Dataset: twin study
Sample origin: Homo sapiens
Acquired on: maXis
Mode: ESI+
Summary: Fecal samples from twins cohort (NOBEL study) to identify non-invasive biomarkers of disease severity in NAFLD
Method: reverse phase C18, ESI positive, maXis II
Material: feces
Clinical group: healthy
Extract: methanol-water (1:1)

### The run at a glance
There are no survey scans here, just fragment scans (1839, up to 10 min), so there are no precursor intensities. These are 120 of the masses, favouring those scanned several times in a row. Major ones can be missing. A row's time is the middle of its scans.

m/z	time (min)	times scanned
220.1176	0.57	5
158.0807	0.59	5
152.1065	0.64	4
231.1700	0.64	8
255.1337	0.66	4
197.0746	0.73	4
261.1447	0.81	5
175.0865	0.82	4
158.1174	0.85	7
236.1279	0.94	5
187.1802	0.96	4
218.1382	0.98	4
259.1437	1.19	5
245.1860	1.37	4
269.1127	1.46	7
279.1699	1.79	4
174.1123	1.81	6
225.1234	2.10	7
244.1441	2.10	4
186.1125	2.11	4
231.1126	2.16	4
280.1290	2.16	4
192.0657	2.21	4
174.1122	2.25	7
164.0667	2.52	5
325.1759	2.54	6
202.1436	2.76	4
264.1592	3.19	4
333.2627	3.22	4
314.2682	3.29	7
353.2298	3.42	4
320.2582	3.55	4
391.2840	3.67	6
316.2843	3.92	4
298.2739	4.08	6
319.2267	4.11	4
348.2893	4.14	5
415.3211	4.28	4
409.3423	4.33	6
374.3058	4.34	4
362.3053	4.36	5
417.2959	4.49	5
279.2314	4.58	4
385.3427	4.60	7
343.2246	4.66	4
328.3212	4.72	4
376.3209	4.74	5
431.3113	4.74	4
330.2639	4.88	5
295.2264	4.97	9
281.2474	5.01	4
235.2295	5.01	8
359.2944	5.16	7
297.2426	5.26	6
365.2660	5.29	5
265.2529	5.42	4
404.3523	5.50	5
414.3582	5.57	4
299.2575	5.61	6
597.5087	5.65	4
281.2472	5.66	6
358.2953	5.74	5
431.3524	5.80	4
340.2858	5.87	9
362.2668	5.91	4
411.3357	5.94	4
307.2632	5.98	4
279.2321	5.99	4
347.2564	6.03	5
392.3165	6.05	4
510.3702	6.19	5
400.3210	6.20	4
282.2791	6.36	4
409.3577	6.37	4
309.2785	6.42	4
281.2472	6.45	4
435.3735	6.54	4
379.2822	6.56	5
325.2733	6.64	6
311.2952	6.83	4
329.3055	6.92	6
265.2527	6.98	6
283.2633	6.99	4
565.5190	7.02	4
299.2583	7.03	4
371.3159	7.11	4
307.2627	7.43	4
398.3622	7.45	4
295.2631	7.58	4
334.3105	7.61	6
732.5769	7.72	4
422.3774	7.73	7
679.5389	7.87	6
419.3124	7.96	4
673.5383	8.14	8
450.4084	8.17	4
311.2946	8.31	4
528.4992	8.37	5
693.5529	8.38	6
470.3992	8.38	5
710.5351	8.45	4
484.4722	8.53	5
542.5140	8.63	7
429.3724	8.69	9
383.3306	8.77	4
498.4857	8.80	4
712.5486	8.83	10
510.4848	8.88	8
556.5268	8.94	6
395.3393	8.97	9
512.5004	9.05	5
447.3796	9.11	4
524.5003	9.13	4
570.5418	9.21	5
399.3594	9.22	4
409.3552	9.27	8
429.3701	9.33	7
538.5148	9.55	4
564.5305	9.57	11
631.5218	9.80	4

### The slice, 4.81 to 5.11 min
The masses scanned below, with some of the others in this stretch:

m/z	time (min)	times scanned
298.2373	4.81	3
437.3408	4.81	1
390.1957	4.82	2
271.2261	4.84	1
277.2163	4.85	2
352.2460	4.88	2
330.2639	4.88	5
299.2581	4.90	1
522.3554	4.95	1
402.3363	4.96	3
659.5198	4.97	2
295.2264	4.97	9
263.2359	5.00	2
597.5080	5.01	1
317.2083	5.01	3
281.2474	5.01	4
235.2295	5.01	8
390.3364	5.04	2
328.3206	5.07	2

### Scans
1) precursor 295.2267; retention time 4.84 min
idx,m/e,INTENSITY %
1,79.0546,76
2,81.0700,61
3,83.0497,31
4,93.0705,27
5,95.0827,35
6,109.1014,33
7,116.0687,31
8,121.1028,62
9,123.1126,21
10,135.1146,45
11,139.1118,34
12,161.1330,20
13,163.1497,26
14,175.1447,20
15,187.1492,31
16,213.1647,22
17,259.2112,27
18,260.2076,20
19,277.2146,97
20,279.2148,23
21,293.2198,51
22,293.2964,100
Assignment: The ion is C18H31O3+. Some main peaks are unassigned, so the spectrum may be mixed.

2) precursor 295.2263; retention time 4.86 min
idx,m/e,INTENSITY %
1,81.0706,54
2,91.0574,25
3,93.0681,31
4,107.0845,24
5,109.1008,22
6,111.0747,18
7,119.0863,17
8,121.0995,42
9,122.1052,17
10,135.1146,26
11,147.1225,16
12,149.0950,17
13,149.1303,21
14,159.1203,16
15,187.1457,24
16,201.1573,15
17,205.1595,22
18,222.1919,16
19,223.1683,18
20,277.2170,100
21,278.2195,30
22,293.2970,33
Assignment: The ion is C18H31O3+. Some main peaks are unassigned, so the spectrum may be mixed.

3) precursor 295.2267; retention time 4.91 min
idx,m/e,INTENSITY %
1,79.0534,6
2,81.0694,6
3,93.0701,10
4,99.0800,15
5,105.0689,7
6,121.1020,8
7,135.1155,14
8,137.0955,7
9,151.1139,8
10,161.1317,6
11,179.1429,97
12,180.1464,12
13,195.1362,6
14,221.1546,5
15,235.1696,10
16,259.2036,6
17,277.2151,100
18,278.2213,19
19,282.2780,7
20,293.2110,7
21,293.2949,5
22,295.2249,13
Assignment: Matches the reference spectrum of FA 18:3;O: C18H30O3, ion [M+H]+. Class: fatty acid.
Assigned peaks:
81.0694 C6H9+
93.0701 C7H9+
99.0800 C6H11O+
105.0689 C8H9+
121.1020 C9H13+
135.1155 C10H15+
137.0955 C9H13O+
161.1317 C12H17+
179.1429 C12H19O+
195.1362 C12H19O2+
221.1546 C14H21O2+
235.1696 C15H23O2+
259.2036 C18H27O+
277.2151 C18H29O2+
295.2249 precursor

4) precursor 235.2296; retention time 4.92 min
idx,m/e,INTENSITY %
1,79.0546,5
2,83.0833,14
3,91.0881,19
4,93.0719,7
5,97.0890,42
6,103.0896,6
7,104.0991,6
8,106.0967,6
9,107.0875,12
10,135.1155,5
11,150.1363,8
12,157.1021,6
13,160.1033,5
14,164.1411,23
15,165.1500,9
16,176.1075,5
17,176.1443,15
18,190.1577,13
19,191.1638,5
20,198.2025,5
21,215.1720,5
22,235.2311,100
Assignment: No confident formula. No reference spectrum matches.

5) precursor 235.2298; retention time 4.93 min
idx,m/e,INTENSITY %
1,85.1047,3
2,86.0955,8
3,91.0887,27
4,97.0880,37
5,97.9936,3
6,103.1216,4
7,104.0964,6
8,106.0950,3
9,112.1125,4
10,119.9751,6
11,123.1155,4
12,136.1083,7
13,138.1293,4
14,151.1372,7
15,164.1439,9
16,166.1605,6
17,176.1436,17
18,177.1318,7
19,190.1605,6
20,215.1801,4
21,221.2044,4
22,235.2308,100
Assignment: Small ions: 164.1439 C11H18N+. No confident formula. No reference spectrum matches.

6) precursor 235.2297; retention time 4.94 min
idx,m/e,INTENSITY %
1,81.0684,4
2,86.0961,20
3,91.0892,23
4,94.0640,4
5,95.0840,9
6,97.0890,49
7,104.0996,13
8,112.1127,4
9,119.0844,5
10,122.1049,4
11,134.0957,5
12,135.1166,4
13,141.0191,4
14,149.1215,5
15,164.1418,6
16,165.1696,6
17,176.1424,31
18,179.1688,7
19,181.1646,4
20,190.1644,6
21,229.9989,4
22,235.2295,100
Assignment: No confident formula. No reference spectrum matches.

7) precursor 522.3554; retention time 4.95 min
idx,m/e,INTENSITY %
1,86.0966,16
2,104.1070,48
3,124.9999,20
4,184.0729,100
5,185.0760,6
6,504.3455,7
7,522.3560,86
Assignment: Level 3: LPC 18:1 | C26H52NO7P | [M+H]+. Double-bond position and branching are not determined.
Assigned peaks:
86.0966 C5H12N+
104.1070 C5H14NO+
124.9999 C2H6O4P+
184.0729 C5H15NO4P+
504.3455 C26H51NO6P+
522.3560 precursor

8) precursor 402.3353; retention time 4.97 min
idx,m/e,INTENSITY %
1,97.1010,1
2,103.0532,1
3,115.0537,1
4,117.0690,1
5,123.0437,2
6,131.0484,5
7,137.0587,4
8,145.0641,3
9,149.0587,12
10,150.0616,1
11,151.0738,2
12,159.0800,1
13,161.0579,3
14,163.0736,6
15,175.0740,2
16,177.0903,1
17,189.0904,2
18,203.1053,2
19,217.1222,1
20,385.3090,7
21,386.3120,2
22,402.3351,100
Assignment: The ion is C26H44NO2+. (p = 0.99).
Assigned peaks:
97.1010 C7H13+
103.0532 C8H7+
115.0537 C9H7+
117.0690 C9H9+
123.0437 C7H7O2+
131.0484 C9H7O+
137.0587 C8H9O2+
145.0641 C10H9O+
149.0587 C9H9O2+
159.0800 C11H11O+
175.0740 C11H11O2+
177.0903 C11H13O2+
189.0904 C12H13O2+
203.1053 C13H15O2+
217.1222 C14H17O2+
385.3090 C26H41O2+
402.3351 precursor

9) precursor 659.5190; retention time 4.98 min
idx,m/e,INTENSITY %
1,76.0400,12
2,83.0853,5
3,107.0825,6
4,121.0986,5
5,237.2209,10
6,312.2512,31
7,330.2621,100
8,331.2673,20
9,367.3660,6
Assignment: The ion is C36H71N2O8+. (p = 0.94).
Assigned peaks:
76.0400 C2H6NO2+
83.0853 C6H11+
237.2209 C16H29O+
312.2512 C18H34NO3+
330.2621 C18H36NO4+
367.3660 C23H47N2O+

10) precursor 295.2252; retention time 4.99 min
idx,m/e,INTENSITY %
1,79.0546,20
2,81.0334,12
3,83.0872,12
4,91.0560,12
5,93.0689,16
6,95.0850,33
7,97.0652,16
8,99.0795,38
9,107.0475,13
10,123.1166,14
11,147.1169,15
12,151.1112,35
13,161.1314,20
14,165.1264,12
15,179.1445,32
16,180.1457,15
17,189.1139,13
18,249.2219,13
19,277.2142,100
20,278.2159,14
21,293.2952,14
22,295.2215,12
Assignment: The ion is C18H31O3+. (p = 0.99).
Assigned peaks:
79.0546 C6H7+
81.0334 C5H5O+
93.0689 C7H9+
95.0850 C7H11+
97.0652 C6H9O+
99.0795 C6H11O+
123.1166 C9H15+
147.1169 C11H15+
151.1112 C10H15O+
161.1314 C12H17+
165.1264 C11H17O+
249.2219 C17H29O+
277.2142 C18H29O2+

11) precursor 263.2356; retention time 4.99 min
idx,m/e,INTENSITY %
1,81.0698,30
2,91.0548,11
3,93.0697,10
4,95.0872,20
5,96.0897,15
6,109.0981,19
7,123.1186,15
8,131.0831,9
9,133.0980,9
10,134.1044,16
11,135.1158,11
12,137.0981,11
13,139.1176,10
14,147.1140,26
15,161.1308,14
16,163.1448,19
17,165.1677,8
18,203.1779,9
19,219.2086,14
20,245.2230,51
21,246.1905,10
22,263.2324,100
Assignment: Small ions: 93.0697 C7H9+, 91.0548 C7H7+, 81.0698 C6H9+. Possible markers: 91.0548 (benzyl or tropylium). No confident formula. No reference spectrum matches.

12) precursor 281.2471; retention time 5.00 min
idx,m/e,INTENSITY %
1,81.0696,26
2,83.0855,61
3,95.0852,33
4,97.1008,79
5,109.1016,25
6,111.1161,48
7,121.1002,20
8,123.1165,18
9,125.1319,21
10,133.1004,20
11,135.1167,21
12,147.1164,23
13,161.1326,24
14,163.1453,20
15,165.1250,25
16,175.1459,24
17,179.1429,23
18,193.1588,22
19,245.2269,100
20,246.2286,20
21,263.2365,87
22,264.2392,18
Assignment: Ion C18H33O2+, likely [M+H]+ of C18H32O2; structure open. (p = 0.84). Class: Fatty Acyls.
Assigned peaks:
81.0696 C6H9+
83.0855 C6H11+
95.0852 C7H11+
97.1008 C7H13+
109.1016 C8H13+
111.1161 C8H15+
121.1002 C9H13+
123.1165 C9H15+
125.1319 C9H17+
133.1004 C10H13+
135.1167 C10H15+
147.1164 C11H15+
179.1429 C12H19O+
193.1588 C13H21O+
245.2269 C18H29+
263.2365 C18H31O+

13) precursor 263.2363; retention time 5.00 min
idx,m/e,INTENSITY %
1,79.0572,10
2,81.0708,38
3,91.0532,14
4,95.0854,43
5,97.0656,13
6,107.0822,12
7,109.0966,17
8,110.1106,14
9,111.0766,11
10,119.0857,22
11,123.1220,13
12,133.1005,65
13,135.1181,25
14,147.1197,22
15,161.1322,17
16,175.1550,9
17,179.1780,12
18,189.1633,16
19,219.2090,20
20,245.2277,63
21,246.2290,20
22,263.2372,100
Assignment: Comes out with scan 12, and together they fit one molecule, C18H32O2, as [M+H]+ there and [M+H-H2O]+ here. That would make the ion C18H31O+.

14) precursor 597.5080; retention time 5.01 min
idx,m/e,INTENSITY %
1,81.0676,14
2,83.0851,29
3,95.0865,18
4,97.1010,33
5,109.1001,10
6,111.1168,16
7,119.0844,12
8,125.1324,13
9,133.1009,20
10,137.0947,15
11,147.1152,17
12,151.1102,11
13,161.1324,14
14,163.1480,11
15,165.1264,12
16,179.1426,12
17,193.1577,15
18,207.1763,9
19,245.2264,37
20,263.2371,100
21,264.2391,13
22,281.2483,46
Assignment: The ion is C36H69O6+. (p = 0.99). Class: Fatty Acyls.
Assigned peaks:
83.0851 C6H11+
97.1010 C7H13+
109.1001 C8H13+
111.1168 C8H15+
119.0844 C9H11+
125.1324 C9H17+
133.1009 C10H13+
137.0947 C9H13O+
161.1324 C12H17+
163.1480 C12H19+
165.1264 C11H17O+
179.1426 C12H19O+
193.1577 C13H21O+
245.2264 C18H29+
263.2371 C18H31O+
281.2483 C18H33O2+

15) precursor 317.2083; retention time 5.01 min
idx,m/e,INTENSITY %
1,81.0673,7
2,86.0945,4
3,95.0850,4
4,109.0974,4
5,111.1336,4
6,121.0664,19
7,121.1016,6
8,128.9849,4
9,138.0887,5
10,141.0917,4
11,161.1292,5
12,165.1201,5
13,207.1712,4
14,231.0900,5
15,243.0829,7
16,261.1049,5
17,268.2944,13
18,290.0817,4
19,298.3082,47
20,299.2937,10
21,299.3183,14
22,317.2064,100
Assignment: Appears at about the same time as scan 3, and the two masses fit one molecule, C18H30O3, as [M+H]+ there and [M+Na]+ here. So this ion is probably C18H30NaO3+.

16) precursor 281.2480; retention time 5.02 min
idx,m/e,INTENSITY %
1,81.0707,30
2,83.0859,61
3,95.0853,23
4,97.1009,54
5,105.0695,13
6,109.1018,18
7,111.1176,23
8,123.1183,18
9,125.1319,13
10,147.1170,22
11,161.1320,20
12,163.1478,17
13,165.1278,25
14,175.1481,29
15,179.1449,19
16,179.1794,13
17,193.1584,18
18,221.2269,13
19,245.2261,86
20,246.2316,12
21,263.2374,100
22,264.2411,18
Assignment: Ion C18H33O2+, likely [M+H]+ of C18H32O2; structure open. (p = 0.83). Class: Fatty Acyls.
Assigned peaks:
81.0707 C6H9+
83.0859 C6H11+
95.0853 C7H11+
97.1009 C7H13+
105.0695 C8H9+
109.1018 C8H13+
111.1176 C8H15+
125.1319 C9H17+
147.1170 C11H15+
163.1478 C12H19+
165.1278 C11H17O+
179.1794 C13H23+
193.1584 C13H21O+
221.2269 C16H29+
245.2261 C18H29+
263.2374 C18H31O+

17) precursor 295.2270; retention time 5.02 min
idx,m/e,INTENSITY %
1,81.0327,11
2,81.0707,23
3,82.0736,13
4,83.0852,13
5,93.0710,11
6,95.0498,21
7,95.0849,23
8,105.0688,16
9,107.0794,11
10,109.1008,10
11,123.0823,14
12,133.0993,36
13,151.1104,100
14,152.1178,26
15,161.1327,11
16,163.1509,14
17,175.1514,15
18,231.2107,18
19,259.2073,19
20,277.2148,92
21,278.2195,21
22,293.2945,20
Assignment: A weak lead: FA 18:3;O, C18H30O3, [M+H]+. (p = 0.56).
Assigned peaks:
81.0327 C5H5O+
81.0707 C6H9+
83.0852 C6H11+
95.0498 C6H7O+
95.0849 C7H11+
105.0688 C8H9+
109.1008 C8H13+
151.1104 C10H15O+
161.1327 C12H17+
231.2107 C17H27+
277.2148 C18H29O2+

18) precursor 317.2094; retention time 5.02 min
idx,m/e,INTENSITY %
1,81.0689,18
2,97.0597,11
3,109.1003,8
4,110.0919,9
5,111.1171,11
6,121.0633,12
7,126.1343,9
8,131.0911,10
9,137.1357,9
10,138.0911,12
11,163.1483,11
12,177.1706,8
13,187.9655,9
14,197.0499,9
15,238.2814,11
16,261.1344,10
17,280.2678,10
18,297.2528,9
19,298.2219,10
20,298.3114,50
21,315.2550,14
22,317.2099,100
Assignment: Elutes with scan 3, and the two masses fit one molecule, C18H30O3, as [M+H]+ there and [M+Na]+ here. So this ion is probably C18H30NaO3+.

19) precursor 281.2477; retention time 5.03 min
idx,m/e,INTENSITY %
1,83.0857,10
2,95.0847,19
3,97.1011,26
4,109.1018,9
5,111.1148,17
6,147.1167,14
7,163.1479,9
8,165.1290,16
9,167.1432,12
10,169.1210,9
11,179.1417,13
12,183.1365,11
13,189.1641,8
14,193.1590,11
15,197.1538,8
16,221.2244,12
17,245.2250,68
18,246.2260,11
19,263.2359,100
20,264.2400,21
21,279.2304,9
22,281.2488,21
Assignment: Ion C18H33O2+, likely [M+H]+ of C18H32O2; structure open. (p = 0.82). Class: Fatty Acyls.
Assigned peaks:
83.0857 C6H11+
95.0847 C7H11+
97.1011 C7H13+
109.1018 C8H13+
147.1167 C11H15+
163.1479 C12H19+
167.1432 C11H19O+
169.1210 C10H17O2+
179.1417 C12H19O+
183.1365 C11H19O2+
193.1590 C13H21O+
197.1538 C12H21O2+
221.2244 C16H29+
245.2250 C18H29+
263.2359 C18H31O+
281.2488 precursor

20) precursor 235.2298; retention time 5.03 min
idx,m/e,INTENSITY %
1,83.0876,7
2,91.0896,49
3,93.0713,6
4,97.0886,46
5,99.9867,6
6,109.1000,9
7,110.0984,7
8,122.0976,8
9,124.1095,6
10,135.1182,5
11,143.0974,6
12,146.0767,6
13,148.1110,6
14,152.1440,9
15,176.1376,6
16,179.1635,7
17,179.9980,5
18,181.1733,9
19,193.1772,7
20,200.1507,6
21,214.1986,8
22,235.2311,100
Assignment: No confident formula. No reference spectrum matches.

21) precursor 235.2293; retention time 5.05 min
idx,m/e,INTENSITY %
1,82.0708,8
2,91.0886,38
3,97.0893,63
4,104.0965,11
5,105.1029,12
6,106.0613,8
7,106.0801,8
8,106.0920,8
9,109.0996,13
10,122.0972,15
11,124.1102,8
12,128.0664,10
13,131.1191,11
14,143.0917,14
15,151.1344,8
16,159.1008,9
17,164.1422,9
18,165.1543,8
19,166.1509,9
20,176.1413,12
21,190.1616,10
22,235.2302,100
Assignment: No confident formula. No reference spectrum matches.

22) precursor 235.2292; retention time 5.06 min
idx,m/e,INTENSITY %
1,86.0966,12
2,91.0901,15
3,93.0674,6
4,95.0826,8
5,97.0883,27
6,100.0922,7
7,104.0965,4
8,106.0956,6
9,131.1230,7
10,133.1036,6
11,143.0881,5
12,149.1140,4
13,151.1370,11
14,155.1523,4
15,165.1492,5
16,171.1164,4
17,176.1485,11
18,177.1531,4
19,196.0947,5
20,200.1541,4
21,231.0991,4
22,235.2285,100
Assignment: No confident formula. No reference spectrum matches.

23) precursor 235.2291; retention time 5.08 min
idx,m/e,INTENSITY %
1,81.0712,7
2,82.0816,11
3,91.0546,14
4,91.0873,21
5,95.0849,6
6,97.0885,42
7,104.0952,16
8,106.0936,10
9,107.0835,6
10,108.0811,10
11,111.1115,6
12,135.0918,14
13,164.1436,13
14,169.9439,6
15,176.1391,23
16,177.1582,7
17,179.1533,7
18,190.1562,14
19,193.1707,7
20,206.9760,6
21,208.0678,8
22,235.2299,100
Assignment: Small ions: 164.1436 C11H18N+. No confident formula. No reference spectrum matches.

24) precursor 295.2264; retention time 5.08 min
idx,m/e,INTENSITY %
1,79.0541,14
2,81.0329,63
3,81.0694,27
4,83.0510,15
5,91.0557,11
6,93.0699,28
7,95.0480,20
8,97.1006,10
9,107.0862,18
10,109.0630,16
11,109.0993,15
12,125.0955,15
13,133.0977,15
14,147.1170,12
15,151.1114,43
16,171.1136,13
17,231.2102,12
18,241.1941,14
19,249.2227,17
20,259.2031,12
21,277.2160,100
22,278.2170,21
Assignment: A weak lead: FA 18:3;O, C18H30O3, [M+H]+. (p = 0.54).
Assigned peaks:
79.0541 C6H7+
81.0329 C5H5O+
81.0694 C6H9+
93.0699 C7H9+
95.0480 C6H7O+
97.1006 C7H13+
107.0862 C8H11+
125.0955 C8H13O+
147.1170 C11H15+
151.1114 C10H15O+
231.2102 C17H27+
241.1941 C18H25+
277.2160 C18H29O2+

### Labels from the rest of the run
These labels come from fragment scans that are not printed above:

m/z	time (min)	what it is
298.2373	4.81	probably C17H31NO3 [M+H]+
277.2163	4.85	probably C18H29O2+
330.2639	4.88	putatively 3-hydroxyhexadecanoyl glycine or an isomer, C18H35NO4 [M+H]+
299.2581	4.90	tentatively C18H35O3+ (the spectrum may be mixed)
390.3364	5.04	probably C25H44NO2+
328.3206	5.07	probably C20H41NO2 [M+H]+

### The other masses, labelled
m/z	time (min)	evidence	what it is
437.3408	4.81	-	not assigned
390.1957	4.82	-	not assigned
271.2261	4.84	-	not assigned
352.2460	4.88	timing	probably [M+Na]+ of the molecule that gives 330.2639 (putatively 3-hydroxyhexadecanoyl glycine or an isomer)
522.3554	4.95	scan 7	LPC 18:1, C26H52NO7P [M+H]+
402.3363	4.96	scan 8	C26H44NO2+
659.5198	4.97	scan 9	C36H71N2O8+
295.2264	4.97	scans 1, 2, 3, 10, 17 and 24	putatively FA 18:3;O, C18H30O3 [M+H]+
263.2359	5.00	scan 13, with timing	probably [M+H-H2O]+ of the molecule that gives 281.2474 (C18H32O2)
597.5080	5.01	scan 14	C36H69O6+
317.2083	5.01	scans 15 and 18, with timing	probably [M+Na]+ of the molecule that gives 295.2264 (putatively FA 18:3;O)
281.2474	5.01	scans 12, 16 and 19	probably C18H32O2 [M+H]+
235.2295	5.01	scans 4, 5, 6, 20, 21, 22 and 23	not assigned

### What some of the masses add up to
- At 4.88 min, 2 masses probably come from one molecule, putatively 3-hydroxyhexadecanoyl glycine or an isomer (C18H35NO4): 330.2639 [M+H]+ and 352.2460 [M+Na]+.
- At 4.97 min, 2 masses probably come from one molecule, putatively FA 18:3;O (C18H30O3): 295.2264 [M+H]+ and 317.2083 [M+Na]+.
- At 5.01 min, 2 masses probably come from one molecule, C18H32O2: 281.2474 [M+H]+ and 263.2359 [M+H-H2O]+.